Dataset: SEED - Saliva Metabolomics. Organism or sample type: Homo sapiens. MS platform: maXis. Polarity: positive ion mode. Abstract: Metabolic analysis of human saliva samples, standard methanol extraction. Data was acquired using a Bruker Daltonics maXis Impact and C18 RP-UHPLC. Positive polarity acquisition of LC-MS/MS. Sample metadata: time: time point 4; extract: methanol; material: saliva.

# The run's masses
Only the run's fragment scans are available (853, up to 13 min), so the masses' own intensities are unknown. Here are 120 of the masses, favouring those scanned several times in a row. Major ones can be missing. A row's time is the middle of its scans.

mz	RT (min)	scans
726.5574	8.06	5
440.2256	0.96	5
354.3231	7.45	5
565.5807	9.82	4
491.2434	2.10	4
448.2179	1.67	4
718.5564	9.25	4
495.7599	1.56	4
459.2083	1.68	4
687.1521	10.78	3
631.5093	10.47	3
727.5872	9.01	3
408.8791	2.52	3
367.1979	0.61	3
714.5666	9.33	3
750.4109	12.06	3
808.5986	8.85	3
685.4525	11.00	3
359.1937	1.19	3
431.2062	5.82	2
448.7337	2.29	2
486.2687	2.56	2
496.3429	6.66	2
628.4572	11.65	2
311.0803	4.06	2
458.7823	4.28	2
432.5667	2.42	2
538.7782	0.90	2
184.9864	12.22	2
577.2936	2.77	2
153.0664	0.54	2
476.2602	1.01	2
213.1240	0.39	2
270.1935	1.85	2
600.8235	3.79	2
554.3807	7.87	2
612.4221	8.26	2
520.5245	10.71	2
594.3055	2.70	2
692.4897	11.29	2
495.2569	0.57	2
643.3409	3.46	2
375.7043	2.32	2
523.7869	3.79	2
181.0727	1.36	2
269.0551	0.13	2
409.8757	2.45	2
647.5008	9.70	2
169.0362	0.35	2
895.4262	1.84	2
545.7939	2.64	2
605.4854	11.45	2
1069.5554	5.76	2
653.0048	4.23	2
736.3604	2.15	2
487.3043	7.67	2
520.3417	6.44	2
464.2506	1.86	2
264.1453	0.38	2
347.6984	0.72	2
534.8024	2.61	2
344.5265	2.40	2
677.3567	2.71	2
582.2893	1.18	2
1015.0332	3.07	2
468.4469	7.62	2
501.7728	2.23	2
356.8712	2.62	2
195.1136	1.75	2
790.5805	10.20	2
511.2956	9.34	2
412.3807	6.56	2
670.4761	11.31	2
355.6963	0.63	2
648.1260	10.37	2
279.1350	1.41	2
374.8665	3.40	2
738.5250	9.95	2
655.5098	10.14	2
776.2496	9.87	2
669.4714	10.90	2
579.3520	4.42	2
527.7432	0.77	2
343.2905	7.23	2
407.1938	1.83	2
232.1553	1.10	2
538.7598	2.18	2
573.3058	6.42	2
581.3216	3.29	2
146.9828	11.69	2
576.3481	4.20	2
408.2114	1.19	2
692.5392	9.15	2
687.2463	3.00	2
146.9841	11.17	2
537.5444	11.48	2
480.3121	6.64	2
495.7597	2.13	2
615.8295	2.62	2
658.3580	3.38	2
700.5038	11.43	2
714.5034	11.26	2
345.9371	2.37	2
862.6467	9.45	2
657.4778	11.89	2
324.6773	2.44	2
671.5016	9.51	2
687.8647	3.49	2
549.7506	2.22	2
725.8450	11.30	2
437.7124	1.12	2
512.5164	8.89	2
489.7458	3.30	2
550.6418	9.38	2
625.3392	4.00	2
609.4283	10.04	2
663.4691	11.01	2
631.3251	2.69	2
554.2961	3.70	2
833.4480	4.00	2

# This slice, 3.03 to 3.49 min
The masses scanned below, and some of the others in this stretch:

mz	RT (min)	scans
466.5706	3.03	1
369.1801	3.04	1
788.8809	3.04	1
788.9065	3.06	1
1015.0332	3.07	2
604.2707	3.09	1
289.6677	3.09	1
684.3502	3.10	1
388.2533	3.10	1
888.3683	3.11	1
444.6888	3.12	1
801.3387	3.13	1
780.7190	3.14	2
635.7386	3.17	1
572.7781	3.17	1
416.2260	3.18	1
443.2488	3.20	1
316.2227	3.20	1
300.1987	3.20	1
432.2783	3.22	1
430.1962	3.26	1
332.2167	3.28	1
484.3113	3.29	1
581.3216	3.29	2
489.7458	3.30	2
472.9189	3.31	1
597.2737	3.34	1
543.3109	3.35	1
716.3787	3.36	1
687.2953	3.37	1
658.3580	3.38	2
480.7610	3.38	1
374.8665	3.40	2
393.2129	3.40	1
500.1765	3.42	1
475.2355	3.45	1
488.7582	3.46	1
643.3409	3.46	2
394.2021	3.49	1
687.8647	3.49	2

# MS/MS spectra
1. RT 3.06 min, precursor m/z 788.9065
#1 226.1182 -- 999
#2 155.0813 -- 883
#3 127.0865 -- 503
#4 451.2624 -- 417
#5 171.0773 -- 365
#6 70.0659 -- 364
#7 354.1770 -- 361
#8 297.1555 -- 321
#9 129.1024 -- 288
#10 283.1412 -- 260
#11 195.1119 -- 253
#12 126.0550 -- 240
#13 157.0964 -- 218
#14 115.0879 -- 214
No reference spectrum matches. No formula scored well. Low-mass fragments fit 115.0879 C5H11N2O+, 70.0659 C4H8N+.

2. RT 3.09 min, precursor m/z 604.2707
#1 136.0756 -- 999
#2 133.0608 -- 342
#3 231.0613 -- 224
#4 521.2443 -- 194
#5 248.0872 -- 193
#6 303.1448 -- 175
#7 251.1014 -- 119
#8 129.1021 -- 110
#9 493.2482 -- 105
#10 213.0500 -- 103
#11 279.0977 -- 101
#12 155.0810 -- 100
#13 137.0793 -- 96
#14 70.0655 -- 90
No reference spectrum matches. No formula scored well. Low-mass fragments fit 70.0655 C4H8N+.

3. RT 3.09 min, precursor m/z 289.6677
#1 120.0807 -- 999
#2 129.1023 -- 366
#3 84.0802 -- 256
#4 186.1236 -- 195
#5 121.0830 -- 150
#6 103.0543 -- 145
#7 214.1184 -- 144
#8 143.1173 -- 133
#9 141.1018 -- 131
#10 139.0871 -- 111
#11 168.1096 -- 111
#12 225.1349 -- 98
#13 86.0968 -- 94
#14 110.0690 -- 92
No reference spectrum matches. No formula scored well. Low-mass fragments fit 86.0968 C5H12N+, 84.0802 C5H10N+.

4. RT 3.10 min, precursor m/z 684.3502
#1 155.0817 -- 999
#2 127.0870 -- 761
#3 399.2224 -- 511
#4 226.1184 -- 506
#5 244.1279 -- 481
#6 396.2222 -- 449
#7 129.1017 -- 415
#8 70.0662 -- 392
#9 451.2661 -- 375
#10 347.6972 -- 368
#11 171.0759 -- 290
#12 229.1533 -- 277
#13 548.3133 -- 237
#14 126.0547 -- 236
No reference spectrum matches. No formula scored well. Low-mass fragments fit 70.0662 C4H8N+.

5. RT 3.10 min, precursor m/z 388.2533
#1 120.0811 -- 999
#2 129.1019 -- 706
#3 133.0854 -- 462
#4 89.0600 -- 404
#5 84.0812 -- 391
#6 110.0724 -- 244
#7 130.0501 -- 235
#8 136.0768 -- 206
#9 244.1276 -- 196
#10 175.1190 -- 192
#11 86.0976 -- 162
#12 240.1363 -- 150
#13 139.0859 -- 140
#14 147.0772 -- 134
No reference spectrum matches. No formula scored well. Low-mass fragments fit 89.0600 C4H9O2+, 86.0976 C5H12N+, 84.0812 C5H10N+.

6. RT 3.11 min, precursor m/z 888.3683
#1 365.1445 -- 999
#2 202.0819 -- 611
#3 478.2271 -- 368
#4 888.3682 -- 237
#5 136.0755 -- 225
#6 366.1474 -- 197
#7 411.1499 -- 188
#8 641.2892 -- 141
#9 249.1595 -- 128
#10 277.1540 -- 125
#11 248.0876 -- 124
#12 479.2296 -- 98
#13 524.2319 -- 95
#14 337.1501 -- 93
Ion C39H54N9O15+, likely [M+H]+ of C39H53N9O15; structure open.
Peak formulas, by exact mass: 136.0755 C8H10NO+ | 888.3682 C39H54N9O15+ precursor
Structure candidates for C39H53N9O15 [M+H]+, most likely first: CC(C)CC(NC(=O)C(Cc1ccc(O)cc1)NC(=O)C(CC(N)=O)NC(=O)C(N)CO)C(=O)NC(Cc1ccc(O)cc1)C(=O)NC(CC(=O)O)C(=O)NC(CC(N)=O)C(=O)O (in silico) 0.15 | other 0.85

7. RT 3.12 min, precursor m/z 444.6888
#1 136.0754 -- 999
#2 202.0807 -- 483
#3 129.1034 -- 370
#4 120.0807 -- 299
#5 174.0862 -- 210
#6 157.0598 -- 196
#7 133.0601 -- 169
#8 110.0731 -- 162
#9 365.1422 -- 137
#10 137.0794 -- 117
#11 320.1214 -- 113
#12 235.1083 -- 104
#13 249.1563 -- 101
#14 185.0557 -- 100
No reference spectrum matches. No formula scored well.

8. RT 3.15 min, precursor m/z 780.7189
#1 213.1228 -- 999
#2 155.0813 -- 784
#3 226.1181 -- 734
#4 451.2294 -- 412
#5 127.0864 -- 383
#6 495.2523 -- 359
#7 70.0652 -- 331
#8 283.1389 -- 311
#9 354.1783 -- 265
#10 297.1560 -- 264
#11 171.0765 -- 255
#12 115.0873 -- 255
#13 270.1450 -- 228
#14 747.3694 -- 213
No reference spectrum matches. No formula scored well. Low-mass fragments fit 115.0873 C5H11N2O+, 70.0652 C4H8N+.

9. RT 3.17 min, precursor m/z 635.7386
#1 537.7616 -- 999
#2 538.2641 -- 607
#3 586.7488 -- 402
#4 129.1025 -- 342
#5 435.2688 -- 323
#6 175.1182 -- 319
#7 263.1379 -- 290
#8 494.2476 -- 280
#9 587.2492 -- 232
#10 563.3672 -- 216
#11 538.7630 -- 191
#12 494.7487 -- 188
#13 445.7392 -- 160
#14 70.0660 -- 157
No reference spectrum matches. No formula scored well. Mass differences fit H3PO4 to 537.7616. Low-mass fragments fit 70.0660 C4H8N+.

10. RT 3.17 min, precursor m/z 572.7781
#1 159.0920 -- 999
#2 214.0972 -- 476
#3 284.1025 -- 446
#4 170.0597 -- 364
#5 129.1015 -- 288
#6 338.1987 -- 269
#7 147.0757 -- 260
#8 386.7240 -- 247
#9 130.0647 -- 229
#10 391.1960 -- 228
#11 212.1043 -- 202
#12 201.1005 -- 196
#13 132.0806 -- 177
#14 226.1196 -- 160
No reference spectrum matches. No formula scored well. Low-mass fragments fit 147.0757 C5H11N2O3+.

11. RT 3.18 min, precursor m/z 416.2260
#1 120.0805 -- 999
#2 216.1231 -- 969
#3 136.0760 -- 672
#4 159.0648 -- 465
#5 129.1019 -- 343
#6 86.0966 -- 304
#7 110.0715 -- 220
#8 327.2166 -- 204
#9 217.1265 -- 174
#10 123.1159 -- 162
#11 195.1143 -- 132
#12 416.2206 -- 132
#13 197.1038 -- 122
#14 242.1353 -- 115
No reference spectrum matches. No formula scored well. Low-mass fragments fit 86.0966 C5H12N+.

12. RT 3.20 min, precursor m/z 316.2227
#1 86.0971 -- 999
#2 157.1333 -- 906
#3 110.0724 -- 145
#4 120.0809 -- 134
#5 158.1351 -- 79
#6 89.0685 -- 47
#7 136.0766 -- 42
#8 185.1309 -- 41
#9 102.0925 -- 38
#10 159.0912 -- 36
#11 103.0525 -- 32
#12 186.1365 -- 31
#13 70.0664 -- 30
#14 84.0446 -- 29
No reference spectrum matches. Formula candidates: C15H30N3O4+, score 0.48. Low-mass fragments fit 86.0971 C5H12N+.

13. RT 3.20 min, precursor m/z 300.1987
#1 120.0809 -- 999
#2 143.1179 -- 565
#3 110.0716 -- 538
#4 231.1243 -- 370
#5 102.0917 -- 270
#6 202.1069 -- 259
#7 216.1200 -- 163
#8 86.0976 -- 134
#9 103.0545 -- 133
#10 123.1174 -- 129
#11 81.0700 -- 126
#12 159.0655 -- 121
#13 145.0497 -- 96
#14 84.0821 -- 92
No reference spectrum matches. No formula scored well. Low-mass fragments fit 86.0976 C5H12N+, 84.0821 C5H10N+.

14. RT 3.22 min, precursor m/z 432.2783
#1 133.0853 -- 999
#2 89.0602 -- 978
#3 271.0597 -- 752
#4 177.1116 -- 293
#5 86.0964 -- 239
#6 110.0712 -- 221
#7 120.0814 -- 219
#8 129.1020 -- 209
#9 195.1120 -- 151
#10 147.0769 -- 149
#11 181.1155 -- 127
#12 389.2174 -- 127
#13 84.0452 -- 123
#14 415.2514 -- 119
Tentative composition C18H42NO10+. This scan alone may not settle the call.
Peak formulas, by exact mass: 84.0452 C4H6NO+ | 86.0964 C5H12N+ | 89.0602 C4H9O2+ | 120.0814 C8H10N+ | 133.0853 C6H13O3+ | 177.1116 C8H17O4+

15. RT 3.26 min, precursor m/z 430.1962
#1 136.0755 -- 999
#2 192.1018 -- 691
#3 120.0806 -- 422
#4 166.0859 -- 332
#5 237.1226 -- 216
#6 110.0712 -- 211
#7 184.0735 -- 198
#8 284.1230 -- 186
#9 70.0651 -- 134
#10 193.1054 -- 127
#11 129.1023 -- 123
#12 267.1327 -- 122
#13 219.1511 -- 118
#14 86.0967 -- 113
[M+H]+ of C22H27N3O6; a weak lead is Tyr-Thr-Phe, CC(O)C(NC(=O)C(N)Cc1ccc(O)cc1)C(=O)NC(Cc1ccccc1)C(=O)O or something close to it.
Peak formulas, by exact mass: 70.0651 C4H8N+ | 86.0967 C5H12N+ | 110.0712 C5H8N3+ | 120.0806 C8H10N+ | 136.0755 C8H10NO+ | 166.0859 C9H12NO2+ | 192.1018 C11H14NO2+ | 219.1511 C13H19N2O+ | 267.1327 C13H19N2O4+ | 284.1230 C12H18N3O5+

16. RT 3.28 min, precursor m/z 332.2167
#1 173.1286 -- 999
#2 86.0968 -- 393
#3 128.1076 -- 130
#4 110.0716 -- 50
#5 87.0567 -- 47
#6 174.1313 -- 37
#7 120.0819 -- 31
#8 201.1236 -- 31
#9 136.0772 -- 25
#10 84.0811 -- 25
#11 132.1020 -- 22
Tentative composition C15H30N3O5+. This scan alone may not settle the call.
Peak formulas, by exact mass: 86.0968 C5H12N+ | 87.0567 C3H7N2O+ | 110.0716 C5H8N3+ | 128.1076 C7H14NO+ | 173.1286 C8H17N2O2+
Structure candidates for C15H29N3O5 [M+H]+, most likely first: Ser-Ile-Ile, CCC(C)C(NC(=O)C(NC(=O)C(N)CO)C(C)CC)C(=O)O 0.10 | Ser-Ile-Leu, CCC(C)C(NC(=O)C(N)CO)C(=O)NC(CC(C)C)C(=O)O 0.07 | Ser-Leu-Leu, CC(C)CC(NC(=O)C(CC(C)C)NC(=O)C(N)CO)C(=O)O 0.03 | other 0.80

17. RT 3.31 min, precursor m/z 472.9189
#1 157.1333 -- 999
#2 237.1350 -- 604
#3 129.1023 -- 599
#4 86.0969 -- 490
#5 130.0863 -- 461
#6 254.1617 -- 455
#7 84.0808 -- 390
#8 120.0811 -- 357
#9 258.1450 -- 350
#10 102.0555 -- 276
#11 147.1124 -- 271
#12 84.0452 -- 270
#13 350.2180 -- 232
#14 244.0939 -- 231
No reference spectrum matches. No formula scored well. Low-mass fragments fit 147.1124 C6H15N2O2+, 102.0555 C4H8NO2+, 86.0969 C5H12N+, 84.0808 C5H10N+, 84.0452 C4H6NO+.

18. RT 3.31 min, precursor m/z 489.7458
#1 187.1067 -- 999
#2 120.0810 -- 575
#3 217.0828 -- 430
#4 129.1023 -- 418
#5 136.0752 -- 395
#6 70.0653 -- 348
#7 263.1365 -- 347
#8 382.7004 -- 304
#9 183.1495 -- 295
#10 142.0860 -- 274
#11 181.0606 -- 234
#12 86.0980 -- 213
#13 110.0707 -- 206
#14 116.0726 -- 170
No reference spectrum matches. No formula scored well. Low-mass fragments fit 116.0726 C5H10NO2+, 86.0980 C5H12N+, 70.0653 C4H8N+.

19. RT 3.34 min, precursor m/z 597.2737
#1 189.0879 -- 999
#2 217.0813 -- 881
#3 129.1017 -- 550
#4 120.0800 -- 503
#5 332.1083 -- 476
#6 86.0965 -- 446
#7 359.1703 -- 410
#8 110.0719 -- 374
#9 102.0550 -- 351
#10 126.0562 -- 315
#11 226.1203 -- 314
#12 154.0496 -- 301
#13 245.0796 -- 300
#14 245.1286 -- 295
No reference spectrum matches. No formula scored well. Low-mass fragments fit 102.0550 C4H8NO2+, 86.0965 C5H12N+.

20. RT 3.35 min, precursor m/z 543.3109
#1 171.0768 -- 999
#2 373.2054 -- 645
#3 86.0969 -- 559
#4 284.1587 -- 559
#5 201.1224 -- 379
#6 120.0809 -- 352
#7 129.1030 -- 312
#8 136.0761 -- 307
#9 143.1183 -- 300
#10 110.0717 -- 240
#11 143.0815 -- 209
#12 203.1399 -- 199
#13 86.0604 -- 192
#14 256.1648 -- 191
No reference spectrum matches. No formula scored well. Low-mass fragments fit 86.0969 C5H12N+, 86.0604 C4H8NO+.

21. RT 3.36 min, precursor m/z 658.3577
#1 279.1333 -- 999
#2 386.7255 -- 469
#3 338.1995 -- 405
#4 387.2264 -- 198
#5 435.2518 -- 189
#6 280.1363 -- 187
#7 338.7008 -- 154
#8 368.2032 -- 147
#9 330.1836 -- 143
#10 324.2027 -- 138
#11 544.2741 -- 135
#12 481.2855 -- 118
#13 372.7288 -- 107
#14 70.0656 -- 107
Tentative composition C32H48N7O8+.
Peak formulas, by exact mass: 70.0656 C4H8N+

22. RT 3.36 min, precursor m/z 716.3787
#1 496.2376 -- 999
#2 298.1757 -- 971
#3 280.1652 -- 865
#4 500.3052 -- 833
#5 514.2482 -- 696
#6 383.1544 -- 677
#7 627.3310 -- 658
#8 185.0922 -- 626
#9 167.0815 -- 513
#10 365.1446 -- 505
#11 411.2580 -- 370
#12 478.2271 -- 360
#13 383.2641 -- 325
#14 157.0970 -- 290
Tentative composition C31H54N7O12+. This scan alone may not settle the call.
Peak formulas, by exact mass: 157.0970 C7H13N2O2+ | 167.0815 C8H11N2O2+ | 185.0922 C8H13N2O3+ | 627.3310 C29H47N4O11+ loss of C2H7N3O

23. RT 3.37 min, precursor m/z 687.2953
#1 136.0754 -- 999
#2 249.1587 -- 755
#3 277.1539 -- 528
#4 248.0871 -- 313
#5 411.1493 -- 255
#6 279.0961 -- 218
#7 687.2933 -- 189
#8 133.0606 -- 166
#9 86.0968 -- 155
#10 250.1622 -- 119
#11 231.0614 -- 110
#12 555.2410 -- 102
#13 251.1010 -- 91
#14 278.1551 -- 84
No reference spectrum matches. No formula scored well. Low-mass fragments fit 86.0968 C5H12N+.

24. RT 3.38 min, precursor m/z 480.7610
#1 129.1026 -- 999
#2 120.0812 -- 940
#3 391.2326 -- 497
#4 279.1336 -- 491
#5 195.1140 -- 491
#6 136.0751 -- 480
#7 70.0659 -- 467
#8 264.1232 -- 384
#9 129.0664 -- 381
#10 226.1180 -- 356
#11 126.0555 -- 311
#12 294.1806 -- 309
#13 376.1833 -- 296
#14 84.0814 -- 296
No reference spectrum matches. No formula scored well. Low-mass fragments fit 84.0814 C5H10N+, 70.0659 C4H8N+.

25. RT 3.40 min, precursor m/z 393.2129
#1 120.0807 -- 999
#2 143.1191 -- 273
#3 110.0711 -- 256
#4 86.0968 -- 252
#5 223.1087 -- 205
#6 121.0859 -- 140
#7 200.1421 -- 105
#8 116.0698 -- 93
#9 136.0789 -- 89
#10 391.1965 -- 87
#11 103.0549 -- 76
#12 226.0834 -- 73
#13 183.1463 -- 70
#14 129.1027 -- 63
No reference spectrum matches. No formula scored well. Low-mass fragments fit 116.0698 C5H10NO2+, 103.0549 C8H7+, 86.0968 C5H12N+.

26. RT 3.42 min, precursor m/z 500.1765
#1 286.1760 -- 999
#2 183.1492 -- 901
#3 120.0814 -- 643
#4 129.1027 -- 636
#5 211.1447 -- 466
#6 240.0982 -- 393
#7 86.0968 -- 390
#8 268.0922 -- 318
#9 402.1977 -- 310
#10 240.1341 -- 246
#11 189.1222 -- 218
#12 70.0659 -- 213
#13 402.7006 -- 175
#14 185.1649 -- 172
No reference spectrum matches. No formula scored well. Mass differences fit H3PO4 to 402.1977. Low-mass fragments fit 86.0968 C5H12N+, 70.0659 C4H8N+.

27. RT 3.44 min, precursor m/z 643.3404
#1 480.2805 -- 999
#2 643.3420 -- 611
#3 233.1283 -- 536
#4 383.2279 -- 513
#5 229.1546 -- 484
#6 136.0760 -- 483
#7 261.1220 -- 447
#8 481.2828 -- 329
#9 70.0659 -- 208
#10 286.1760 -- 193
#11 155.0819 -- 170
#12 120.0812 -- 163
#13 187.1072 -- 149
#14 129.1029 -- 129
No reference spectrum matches. No formula scored well. Low-mass fragments fit 70.0659 C4H8N+.

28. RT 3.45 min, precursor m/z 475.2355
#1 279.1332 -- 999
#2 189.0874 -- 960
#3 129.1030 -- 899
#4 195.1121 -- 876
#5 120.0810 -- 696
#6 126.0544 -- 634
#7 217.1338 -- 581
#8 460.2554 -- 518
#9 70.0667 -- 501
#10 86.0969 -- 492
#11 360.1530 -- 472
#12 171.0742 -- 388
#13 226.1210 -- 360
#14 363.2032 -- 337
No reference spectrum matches. No formula scored well. Low-mass fragments fit 86.0969 C5H12N+, 70.0667 C4H8N+.

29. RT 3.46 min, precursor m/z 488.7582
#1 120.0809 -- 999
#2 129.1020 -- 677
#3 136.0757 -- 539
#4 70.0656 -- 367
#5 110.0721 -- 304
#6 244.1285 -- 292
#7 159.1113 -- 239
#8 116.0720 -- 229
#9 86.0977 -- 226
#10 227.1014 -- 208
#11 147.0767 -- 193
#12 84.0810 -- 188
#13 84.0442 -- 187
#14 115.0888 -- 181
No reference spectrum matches. No formula scored well. Low-mass fragments fit 116.0720 C5H10NO2+, 115.0888 C5H11N2O+, 86.0977 C5H12N+, 84.0810 C5H10N+, 70.0656 C4H8N+.

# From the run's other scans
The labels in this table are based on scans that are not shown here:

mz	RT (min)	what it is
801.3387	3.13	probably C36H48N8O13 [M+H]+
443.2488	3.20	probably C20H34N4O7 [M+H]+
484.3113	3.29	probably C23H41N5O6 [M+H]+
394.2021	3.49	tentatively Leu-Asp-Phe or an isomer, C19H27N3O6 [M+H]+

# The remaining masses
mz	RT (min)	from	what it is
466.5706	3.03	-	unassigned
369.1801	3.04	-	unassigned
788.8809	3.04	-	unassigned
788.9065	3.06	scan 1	unassigned
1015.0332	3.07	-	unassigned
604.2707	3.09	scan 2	unassigned
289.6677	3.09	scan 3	unassigned
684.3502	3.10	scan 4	unassigned
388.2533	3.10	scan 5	unassigned
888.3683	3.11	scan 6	probably C39H53N9O15 [M+H]+
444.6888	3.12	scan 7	unassigned
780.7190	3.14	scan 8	unassigned
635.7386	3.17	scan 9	unassigned
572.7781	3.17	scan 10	unassigned
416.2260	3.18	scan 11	unassigned
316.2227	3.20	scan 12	unassigned
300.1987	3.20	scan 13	unassigned
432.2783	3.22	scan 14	tentatively C18H42NO10+
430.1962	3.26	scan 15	tentatively Tyr-Thr-Phe or an isomer, C22H27N3O6 [M+H]+
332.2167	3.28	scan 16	tentatively C15H30N3O5+
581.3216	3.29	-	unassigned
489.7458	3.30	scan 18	unassigned
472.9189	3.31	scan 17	unassigned
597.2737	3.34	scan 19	unassigned
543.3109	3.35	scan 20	unassigned
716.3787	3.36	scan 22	tentatively C31H54N7O12+
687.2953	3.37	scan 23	unassigned
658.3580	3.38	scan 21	tentatively C32H48N7O8+
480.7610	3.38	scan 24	unassigned
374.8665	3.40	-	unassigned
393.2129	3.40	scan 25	unassigned
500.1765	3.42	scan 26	unassigned
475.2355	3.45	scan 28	unassigned
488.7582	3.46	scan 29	unassigned
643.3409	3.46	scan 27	unassigned
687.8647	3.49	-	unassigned